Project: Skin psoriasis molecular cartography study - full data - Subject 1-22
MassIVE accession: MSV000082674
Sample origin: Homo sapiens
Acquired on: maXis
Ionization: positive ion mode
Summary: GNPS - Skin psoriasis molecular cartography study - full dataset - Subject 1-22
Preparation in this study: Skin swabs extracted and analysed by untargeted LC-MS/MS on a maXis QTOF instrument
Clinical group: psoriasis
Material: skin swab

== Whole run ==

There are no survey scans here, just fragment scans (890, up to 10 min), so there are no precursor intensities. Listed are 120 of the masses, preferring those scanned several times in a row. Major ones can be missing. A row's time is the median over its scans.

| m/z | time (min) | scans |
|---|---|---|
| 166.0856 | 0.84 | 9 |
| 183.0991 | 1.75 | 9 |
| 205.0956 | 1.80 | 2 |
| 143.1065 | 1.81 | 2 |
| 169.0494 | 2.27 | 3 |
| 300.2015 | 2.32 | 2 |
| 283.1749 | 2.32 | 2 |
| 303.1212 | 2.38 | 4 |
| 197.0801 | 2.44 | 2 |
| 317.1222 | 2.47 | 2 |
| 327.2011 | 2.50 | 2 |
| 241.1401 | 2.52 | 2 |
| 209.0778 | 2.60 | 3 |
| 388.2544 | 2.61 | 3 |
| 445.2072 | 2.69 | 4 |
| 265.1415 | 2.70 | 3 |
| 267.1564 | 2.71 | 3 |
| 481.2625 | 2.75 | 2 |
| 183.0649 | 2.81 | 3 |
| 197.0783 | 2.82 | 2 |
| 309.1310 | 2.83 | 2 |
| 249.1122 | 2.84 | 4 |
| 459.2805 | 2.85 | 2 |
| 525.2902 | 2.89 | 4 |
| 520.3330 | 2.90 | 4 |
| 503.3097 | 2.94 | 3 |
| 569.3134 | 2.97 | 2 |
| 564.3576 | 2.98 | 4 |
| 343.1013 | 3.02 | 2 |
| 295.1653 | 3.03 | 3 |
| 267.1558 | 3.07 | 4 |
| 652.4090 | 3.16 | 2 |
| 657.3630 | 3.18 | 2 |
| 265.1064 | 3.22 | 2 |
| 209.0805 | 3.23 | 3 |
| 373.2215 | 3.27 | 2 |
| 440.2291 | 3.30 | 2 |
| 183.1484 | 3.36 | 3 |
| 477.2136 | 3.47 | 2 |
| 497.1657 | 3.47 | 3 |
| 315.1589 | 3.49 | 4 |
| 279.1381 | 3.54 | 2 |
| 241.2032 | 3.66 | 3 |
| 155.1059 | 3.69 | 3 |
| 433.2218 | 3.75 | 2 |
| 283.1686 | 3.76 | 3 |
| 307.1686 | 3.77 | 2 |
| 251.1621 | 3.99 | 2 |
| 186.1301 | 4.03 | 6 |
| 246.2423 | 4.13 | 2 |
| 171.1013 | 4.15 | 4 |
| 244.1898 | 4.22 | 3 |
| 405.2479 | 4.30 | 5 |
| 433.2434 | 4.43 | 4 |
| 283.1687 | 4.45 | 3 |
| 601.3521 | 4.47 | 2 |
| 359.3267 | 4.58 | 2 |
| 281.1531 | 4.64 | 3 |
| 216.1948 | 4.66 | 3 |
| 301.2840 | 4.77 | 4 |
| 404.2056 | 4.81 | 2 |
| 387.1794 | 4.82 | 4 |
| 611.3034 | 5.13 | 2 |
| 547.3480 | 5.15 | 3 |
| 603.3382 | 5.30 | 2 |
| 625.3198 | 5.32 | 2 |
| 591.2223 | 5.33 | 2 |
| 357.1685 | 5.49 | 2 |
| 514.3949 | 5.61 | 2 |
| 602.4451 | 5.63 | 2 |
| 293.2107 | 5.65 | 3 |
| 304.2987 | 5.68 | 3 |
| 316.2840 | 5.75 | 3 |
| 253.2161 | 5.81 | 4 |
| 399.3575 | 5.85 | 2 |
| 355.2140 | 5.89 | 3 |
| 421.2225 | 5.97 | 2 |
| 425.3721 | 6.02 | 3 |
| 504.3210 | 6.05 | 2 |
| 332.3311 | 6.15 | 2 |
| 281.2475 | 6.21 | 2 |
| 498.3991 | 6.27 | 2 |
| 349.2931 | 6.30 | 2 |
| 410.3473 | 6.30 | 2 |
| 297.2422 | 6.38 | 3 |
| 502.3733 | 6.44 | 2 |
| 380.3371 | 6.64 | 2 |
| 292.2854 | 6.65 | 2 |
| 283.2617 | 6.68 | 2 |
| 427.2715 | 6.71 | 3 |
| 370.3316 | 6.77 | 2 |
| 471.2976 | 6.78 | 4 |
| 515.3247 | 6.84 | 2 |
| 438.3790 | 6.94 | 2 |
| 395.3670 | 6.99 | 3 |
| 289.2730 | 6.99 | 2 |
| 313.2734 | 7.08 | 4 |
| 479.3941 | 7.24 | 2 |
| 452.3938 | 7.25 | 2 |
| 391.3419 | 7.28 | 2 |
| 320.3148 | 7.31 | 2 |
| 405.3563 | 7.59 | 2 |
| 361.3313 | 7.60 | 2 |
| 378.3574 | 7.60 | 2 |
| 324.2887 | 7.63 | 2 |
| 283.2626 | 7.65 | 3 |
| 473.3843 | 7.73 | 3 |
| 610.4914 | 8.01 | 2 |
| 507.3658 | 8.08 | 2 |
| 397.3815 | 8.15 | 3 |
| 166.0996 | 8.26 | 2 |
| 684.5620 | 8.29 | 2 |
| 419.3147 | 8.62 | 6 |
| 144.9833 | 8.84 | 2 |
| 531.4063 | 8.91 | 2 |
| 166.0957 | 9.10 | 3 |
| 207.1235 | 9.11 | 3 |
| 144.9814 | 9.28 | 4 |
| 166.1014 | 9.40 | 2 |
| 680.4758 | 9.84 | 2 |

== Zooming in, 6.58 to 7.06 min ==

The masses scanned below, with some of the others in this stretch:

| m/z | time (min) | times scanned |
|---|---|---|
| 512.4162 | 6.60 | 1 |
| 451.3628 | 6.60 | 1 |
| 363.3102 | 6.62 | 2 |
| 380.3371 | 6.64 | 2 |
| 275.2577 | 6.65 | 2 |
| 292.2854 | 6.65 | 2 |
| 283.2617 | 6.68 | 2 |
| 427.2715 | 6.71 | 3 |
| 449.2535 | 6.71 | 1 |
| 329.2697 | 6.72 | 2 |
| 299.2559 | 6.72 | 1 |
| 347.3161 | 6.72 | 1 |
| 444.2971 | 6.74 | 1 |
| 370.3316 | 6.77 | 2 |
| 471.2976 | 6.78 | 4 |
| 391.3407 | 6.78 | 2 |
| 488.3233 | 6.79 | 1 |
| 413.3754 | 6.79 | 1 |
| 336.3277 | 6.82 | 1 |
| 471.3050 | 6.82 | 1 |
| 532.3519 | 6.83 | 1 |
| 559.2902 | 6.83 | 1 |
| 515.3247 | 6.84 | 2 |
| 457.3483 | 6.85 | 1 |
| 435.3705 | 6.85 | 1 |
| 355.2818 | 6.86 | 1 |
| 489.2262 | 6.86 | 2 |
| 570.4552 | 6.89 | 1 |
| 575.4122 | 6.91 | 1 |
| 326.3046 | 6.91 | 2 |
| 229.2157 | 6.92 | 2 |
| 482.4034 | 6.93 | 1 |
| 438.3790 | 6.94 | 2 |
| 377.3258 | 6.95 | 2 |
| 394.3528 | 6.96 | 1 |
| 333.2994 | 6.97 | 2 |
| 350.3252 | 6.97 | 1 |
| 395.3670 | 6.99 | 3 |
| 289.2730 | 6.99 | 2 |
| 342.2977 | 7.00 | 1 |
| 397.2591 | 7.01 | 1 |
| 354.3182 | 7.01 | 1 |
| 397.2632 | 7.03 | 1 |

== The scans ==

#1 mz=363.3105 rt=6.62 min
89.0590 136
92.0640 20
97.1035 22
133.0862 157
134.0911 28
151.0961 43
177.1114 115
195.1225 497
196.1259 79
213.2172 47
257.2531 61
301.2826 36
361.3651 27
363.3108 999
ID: [M+H]+ of C20H42O5; a weak lead is 3,6,9,12-Tetraoxatetracosan-1-ol, CCCCCCCCCCCCOCCOCCOCCOCCO or something close to it. (p = 0.56). Class: Organooxygen compounds.
Fragment ions:
151.0961 C6H15O4+
195.1225 C8H19O5+ (loss of C12H24)
363.3108 C20H43O5+ precursor
Chance of each structure for C20H42O5 [M+H]+:
3,6,9,12-Tetraoxatetracosan-1-ol, CCCCCCCCCCCCOCCOCCOCCOCCO (0.34)
something else (0.66)

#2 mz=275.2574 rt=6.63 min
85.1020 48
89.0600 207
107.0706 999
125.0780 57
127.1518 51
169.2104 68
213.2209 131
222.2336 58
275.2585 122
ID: [M+H]+ of C16H34O3; probably 2-(2-dodecoxyethoxy)ethanol, CCCCCCCCCCCCOCCOCCO or a near isomer. (p = 0.78). Class: Organooxygen compounds.
Fragment ions:
85.1020 C6H13+ (loss of C10H22O3)
107.0706 C4H11O3+ (loss of C12H24)
213.2209 C14H29O+ (loss of C2H6O2)
275.2585 C16H35O3+ precursor

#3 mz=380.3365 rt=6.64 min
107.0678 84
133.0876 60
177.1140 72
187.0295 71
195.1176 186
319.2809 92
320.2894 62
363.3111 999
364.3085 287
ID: Elutes with scan 1, and the two masses fit one molecule, C20H42O5, as [M+H]+ there and [M+NH4]+ here. [M+NH4]+ of C20H42O5; probably 3,6,9,12-Tetraoxatetracosan-1-ol, CCCCCCCCCCCCOCCOCCOCCOCCO or a near isomer. This scan alone may not settle the call. (p = 0.72).
Fragment ions:
363.3111 C20H43O5+ (loss of NH3)

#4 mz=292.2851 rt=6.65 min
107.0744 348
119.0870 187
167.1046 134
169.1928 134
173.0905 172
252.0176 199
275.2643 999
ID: Elutes with scan 2, and the two masses fit one molecule, C16H34O3, as [M+H]+ there and [M+NH4]+ here. That would make the ion C16H38NO3+.

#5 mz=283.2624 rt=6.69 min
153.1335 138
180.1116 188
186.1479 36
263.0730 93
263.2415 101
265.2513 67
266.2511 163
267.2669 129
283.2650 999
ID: Ion C18H35O2+, likely [M+H]+ of C18H34O2; structure open.

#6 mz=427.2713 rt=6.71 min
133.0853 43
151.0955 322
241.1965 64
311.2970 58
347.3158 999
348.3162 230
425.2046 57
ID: [M+H]+ of C20H42O7S; a weak lead is 2-[2-(2-tetradecoxyethoxy)ethoxy]ethyl hydrogen sulfate, CCCCCCCCCCCCCCOCCOCCOCCOS(=O)(=O)O or something close to it. (p = 0.61). Class: Organic sulfuric acids and derivatives.
Fragment ions:
133.0853 C6H13O3+
151.0955 C6H15O4+
347.3158 C20H43O4+ (loss of SO3)

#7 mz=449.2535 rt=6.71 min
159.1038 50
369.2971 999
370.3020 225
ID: Elutes with scan 6, and together they fit one molecule, C20H42O7S, as [M+H]+ there and [M+Na]+ here. [M+Na]+ of C20H42O7S; a weak lead is 2-[2-(2-tetradecoxyethoxy)ethoxy]ethyl hydrogen sulfate, CCCCCCCCCCCCCCOCCOCCOCCOS(=O)(=O)O or something close to it. This scan alone may not settle the call. (p = 0.64).
Fragment ions:
369.2971 C20H42NaO4+ (loss of SO3)

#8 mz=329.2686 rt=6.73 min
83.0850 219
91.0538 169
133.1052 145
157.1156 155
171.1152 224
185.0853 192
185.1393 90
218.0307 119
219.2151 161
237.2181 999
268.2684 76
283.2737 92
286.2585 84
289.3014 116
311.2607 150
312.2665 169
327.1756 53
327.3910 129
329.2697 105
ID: Tentative composition C19H37O4+. Some main peaks are unassigned, so the spectrum may be mixed.

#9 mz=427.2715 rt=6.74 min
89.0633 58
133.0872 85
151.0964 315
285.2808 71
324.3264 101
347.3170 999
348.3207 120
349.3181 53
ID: [M+H]+ of C20H42O7S; a weak lead is 2-[2-(2-tetradecoxyethoxy)ethoxy]ethyl hydrogen sulfate, CCCCCCCCCCCCCCOCCOCCOCCOS(=O)(=O)O or something close to it. This scan alone may not settle the call. (p = 0.65).
Fragment ions:
151.0964 C6H15O4+
347.3170 C20H43O4+ (loss of SO3)

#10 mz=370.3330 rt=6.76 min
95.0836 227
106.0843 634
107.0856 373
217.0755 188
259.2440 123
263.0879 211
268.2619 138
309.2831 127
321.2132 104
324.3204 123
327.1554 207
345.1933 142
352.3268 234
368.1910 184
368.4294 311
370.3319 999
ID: Tentative composition C22H44NO3+.

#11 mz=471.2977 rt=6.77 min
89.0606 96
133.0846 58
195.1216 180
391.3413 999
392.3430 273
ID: Tentative composition C22H47O8S+. (p = 0.58).
Fragment ions:
89.0606 C4H9O2+
133.0846 C6H13O3+
195.1216 C8H19O5+
391.3413 C22H47O5+ (loss of SO3)
Chance of each structure for C22H46O8S [M+H]+:
CCCCCCCCCCCCCCOCCOCCOCCOCCOS(=O)(=O)O (0.30)
CCCCCCCCCCCCOCCOCCOCCOCC(CC)OS(=O)(=O)O (0.14)
CCCCCCCCCCOCCCOCCCOCCCOCCCOS(=O)(=O)O (0.03)
something else (0.53)

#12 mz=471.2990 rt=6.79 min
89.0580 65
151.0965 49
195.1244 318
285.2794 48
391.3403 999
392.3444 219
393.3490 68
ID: Tentative composition C22H47O8S+. This scan alone may not settle the call. (p = 0.73).
Fragment ions:
151.0965 C6H15O4+
285.2794 C18H37O2+ (loss of C4H10O6S)
391.3403 C22H47O5+ (loss of SO3)
Chance of each structure for C22H46O8S [M+H]+:
CCCCCCCCCCCCCCOCCOCCOCCOCCOS(=O)(=O)O (0.27)
CCCCCCCCCCCCOCCOCCOCCOCC(CC)OS(=O)(=O)O (0.09)
CCCCCCCCCCOCCCOCCCOCCCOCCCOS(=O)(=O)O (0.04)
something else (0.60)

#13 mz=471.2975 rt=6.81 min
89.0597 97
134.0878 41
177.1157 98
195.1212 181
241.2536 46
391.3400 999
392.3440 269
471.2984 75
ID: [M+H]+ of C22H46O8S; a weak lead is CCCCCCCCCCCCCCOCCOCCOCCOCCOS(=O)(=O)O or something close to it. (p = 0.68). Class: Organic sulfuric acids and derivatives.
Fragment ions:
89.0597 C4H9O2+
241.2536 C16H33O+
391.3400 C22H47O5+ (loss of SO3)
471.2984 C22H47O8S+ precursor

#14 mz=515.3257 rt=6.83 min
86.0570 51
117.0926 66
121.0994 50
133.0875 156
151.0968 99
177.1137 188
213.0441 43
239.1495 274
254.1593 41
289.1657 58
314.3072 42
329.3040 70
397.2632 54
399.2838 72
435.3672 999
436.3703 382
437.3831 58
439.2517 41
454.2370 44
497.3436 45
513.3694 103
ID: [M+H]+ of C24H50O9S; a weak lead is CCCCCCCCCCCCCCOCCOCCOCCOCCOCCOS(=O)(=O)O or something close to it. (p = 0.56). Class: Organic sulfuric acids and derivatives. This scan alone may not settle the call.
Fragment ions:
151.0968 C6H15O4+
213.0441 C6H13O6S+
239.1495 C10H23O6+
329.3040 C20H41O3+ (loss of C4H10O6S)
397.2632 C19H41O6S+ (loss of C5H10O3)
435.3672 C24H51O6+ (loss of SO3)

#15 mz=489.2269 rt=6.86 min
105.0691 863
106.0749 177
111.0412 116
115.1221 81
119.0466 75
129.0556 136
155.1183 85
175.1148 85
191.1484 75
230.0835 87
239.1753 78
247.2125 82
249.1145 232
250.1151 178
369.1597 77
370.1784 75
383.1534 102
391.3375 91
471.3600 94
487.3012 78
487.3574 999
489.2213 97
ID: Tentative composition C30H33O6+. This ion alone may not settle the call.

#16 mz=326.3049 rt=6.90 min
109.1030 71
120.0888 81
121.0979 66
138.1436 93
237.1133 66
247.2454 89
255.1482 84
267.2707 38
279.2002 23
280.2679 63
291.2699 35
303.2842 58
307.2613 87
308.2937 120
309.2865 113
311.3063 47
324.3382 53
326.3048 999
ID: Ion formula C20H40NO2+; adduct and structure open.

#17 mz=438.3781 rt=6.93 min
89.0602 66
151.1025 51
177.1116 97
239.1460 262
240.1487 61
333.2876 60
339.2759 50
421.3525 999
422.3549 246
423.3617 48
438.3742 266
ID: Ion C23H52NO6+, likely [M+NH4]+ of C23H48O6; structure open. This scan alone may not settle the call. (p = 0.72).
Fragment ions:
421.3525 C23H49O6+ (loss of NH3)
438.3742 C23H52NO6+ precursor
Chance of each structure for C23H48O6 [M+NH4]+:
2-[2-[2-[2-(2-tridecoxyethoxy)ethoxy]ethoxy]ethoxy]ethanol, CCCCCCCCCCCCCOCCOCCOCCOCCOCCO (0.10)
CC(C)CCCCCCCCCCOCCOCCOCCOCCOCCO (0.03)
something else (0.87)

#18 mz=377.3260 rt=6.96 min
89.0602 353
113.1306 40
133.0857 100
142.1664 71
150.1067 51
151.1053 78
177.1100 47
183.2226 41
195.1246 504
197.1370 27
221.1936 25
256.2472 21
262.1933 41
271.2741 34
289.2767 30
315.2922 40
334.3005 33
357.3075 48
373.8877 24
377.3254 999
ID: Tentative composition C21H45O5+. This scan alone may not settle the call.

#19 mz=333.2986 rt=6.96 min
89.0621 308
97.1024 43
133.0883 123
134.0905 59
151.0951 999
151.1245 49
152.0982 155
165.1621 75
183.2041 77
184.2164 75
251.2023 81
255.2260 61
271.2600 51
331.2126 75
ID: Tentative composition C19H41O4+. This scan alone may not settle the call.

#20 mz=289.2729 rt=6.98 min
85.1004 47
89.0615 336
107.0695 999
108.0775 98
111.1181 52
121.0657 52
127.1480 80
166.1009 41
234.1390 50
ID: Ion C17H37O3+, likely [M+H]+ of C17H36O3; structure open. This scan alone may not settle the call. (p = 0.89).
Fragment ions:
85.1004 C6H13+
107.0695 C4H11O3+ (loss of C13H26)
127.1480 C9H19+ (loss of C8H18O3)
Chance of each structure for C17H36O3 [M+H]+:
2-(2-tridecoxyethoxy)ethanol, CCCCCCCCCCCCCOCCOCCO (0.10)
something else (0.90)

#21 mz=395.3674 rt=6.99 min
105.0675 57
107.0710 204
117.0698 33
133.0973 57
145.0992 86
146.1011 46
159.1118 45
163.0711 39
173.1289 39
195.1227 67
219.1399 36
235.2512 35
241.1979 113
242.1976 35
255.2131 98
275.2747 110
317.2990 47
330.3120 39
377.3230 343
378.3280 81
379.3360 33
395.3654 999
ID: Tentative composition C29H47+. This scan alone may not settle the call.

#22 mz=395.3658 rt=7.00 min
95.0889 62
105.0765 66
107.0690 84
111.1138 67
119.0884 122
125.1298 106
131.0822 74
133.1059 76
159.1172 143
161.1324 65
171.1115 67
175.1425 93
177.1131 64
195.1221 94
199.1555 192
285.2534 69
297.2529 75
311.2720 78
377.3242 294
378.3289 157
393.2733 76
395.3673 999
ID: Tentative composition C29H47+. This scan alone may not settle the call.

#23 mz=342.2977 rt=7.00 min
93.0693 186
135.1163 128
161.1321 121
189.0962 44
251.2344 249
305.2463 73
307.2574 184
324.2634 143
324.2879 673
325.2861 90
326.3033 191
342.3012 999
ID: Tentative composition C20H40NO3+. This scan alone may not settle the call. (p = 0.70).
Fragment ions:
93.0693 C7H9+
135.1163 C10H15+
161.1321 C12H17+
324.2879 C20H38NO2+ (loss of H2O)
342.3012 C20H40NO3+ precursor
Chance of each structure for C20H39NO3 [M+H]+:
GABA-C16:0, CCCCCCCCCCCCCCCC(=O)NCCCC(=O)O (0.11)
N-(1-hydroxy-3-oxobutan-2-yl)hexadecanamide, CCCCCCCCCCCCCCCC(=O)NC(CO)C(C)=O (0.03)
something else (0.86)

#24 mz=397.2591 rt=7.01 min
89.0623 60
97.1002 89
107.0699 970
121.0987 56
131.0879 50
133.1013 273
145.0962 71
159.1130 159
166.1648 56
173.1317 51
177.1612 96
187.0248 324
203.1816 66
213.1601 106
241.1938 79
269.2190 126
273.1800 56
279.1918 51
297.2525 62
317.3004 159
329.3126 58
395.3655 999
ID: Tentative composition C22H37O6+. (p = 0.58).
Fragment ions:
97.1002 C7H13+
107.0699 C4H11O3+
133.1013 C10H13+
173.1317 C13H17+
187.0248 C7H7O6+

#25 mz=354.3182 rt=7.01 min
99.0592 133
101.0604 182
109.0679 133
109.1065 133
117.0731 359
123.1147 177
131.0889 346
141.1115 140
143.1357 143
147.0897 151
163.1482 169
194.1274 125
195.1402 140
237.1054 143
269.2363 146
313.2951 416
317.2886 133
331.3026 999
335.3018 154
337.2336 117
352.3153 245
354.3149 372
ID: Fragments with one fitting formula: 163.1482 C12H19+, 101.0604 C5H9O2+. No formula scored well. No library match.

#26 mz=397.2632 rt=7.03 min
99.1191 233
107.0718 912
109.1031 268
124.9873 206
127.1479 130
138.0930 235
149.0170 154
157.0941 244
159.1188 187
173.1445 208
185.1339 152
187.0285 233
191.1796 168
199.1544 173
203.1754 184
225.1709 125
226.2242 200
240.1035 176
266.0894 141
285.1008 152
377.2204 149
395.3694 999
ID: Ion formula C19H41O6S+; adduct and structure open. This scan alone may not settle the call. Some main peaks are unassigned, so the spectrum may be mixed.

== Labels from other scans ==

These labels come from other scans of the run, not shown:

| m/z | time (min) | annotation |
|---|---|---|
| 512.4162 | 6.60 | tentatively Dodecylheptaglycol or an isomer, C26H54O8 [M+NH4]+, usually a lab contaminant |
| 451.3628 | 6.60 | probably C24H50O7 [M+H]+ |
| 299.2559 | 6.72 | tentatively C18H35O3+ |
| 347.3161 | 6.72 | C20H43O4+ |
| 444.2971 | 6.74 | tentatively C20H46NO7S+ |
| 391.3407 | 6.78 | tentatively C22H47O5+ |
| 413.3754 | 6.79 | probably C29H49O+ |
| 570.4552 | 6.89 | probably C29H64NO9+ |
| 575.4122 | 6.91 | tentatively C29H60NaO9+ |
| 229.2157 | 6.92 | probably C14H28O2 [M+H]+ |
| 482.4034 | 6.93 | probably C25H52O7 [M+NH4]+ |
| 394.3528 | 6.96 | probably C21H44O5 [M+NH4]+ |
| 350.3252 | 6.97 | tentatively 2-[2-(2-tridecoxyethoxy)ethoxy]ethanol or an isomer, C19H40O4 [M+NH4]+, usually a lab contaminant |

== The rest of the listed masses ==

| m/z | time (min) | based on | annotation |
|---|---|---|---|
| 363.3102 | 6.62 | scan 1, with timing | probably [M+H]+ of the molecule that gives 380.3371 (likely 3,6,9,12-Tetraoxatetracosan-1-ol or an isomer), usually a lab contaminant |
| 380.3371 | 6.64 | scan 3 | likely 3,6,9,12-Tetraoxatetracosan-1-ol or an isomer, C20H42O5 [M+NH4]+, usually a lab contaminant |
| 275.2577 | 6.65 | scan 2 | likely 2-(2-dodecoxyethoxy)ethanol or an isomer, C16H34O3 [M+H]+, usually a lab contaminant |
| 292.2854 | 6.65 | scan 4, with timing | probably [M+NH4]+ of the molecule that gives 275.2577 (likely 2-(2-dodecoxyethoxy)ethanol or an isomer), usually a lab contaminant |
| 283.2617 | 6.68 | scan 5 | probably C18H34O2 [M+H]+ |
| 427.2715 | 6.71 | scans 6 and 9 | tentatively 2-[2-(2-tetradecoxyethoxy)ethoxy]ethyl hydrogen sulfate or an isomer, C20H42O7S [M+H]+, usually a lab contaminant |
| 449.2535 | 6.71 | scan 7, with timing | probably [M+Na]+ of the molecule that gives 427.2715 (C20H42O7S), usually a lab contaminant |
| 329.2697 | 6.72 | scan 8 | tentatively C19H37O4+ (the spectrum may be mixed) |
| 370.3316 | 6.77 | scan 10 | tentatively C22H44NO3+ |
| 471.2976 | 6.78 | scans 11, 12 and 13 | tentatively CCCCCCCCCCCCCCOCCOCCOCCOCCOS(=O)(=O)O or an isomer, C22H46O8S [M+H]+, usually a lab contaminant |
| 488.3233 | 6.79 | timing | probably [M+NH4]+ of the molecule that gives 471.2976 (tentatively CCCCCCCCCCCCCCOCCOCCOCCOCCOS(=O)(=O)O or an isomer), usually a lab contaminant |
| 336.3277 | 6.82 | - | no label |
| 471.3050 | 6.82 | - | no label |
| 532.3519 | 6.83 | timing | probably [M+NH4]+ of the molecule that gives 515.3247 (tentatively CCCCCCCCCCCCCCOCCOCCOCCOCCOCCOS(=O)(=O)O or an isomer), usually a lab contaminant |
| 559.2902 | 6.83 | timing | probably [M+2Na-H]+ of the molecule that gives 515.3247 (tentatively CCCCCCCCCCCCCCOCCOCCOCCOCCOCCOS(=O)(=O)O or an isomer), usually a lab contaminant |
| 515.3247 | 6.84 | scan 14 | tentatively CCCCCCCCCCCCCCOCCOCCOCCOCCOCCOS(=O)(=O)O or an isomer, C24H50O9S [M+H]+, usually a lab contaminant |
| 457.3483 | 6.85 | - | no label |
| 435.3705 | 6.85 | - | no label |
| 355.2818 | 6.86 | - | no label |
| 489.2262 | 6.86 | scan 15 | tentatively C30H33O6+ |
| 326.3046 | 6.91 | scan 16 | probably C20H40NO2+ |
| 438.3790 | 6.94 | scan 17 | probably C23H48O6 [M+NH4]+ |
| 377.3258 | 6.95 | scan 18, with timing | probably [M+H]+ of the molecule that gives 394.3528 (C21H44O5) |
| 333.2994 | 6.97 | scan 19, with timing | probably [M+H]+ of the molecule that gives 350.3252 (tentatively 2-[2-(2-tridecoxyethoxy)ethoxy]ethanol or an isomer), usually a lab contaminant |
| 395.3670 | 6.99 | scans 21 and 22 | tentatively C29H47+ |
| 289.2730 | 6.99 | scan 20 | probably C17H36O3 [M+H]+ |
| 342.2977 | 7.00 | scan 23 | tentatively C20H40NO3+ |
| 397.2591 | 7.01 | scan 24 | tentatively C22H37O6+ |
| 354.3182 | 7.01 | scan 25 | no label |
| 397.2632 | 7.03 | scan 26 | probably C19H41O6S+ (the spectrum may be mixed) |

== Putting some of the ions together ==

- At 6.64 min, 2 masses probably come from one molecule, likely 3,6,9,12-Tetraoxatetracosan-1-ol or an isomer (C20H42O5), usually a lab contaminant: 380.3371 [M+NH4]+ and 363.3102 [M+H]+.
- At 6.65 min, 2 masses probably come from one molecule, likely 2-(2-dodecoxyethoxy)ethanol or an isomer (C16H34O3), usually a lab contaminant: 275.2577 [M+H]+ and 292.2854 [M+NH4]+.
- At 6.71 min, 2 masses probably come from one molecule, tentatively 2-[2-(2-tetradecoxyethoxy)ethoxy]ethyl hydrogen sulfate or an isomer (C20H42O7S), usually a lab contaminant: 427.2715 [M+H]+ and 449.2535 [M+Na]+.
- At 6.78 min, 2 masses probably come from one molecule, tentatively CCCCCCCCCCCCCCOCCOCCOCCOCCOS(=O)(=O)O or an isomer (C22H46O8S), usually a lab contaminant: 471.2976 [M+H]+ and 488.3233 [M+NH4]+.
- At 6.84 min, 3 masses probably come from one molecule, tentatively CCCCCCCCCCCCCCOCCOCCOCCOCCOCCOS(=O)(=O)O or an isomer (C24H50O9S), usually a lab contaminant: 515.3247 [M+H]+, 532.3519 [M+NH4]+ and 559.2902 [M+2Na-H]+.
- At 6.96 min, 2 masses probably come from one molecule, C21H44O5: 394.3528 [M+NH4]+ and 377.3258 [M+H]+.
- At 6.97 min, 2 masses probably come from one molecule, tentatively 2-[2-(2-tridecoxyethoxy)ethoxy]ethanol or an isomer (C19H40O4), usually a lab contaminant: 350.3252 [M+NH4]+ and 333.2994 [M+H]+.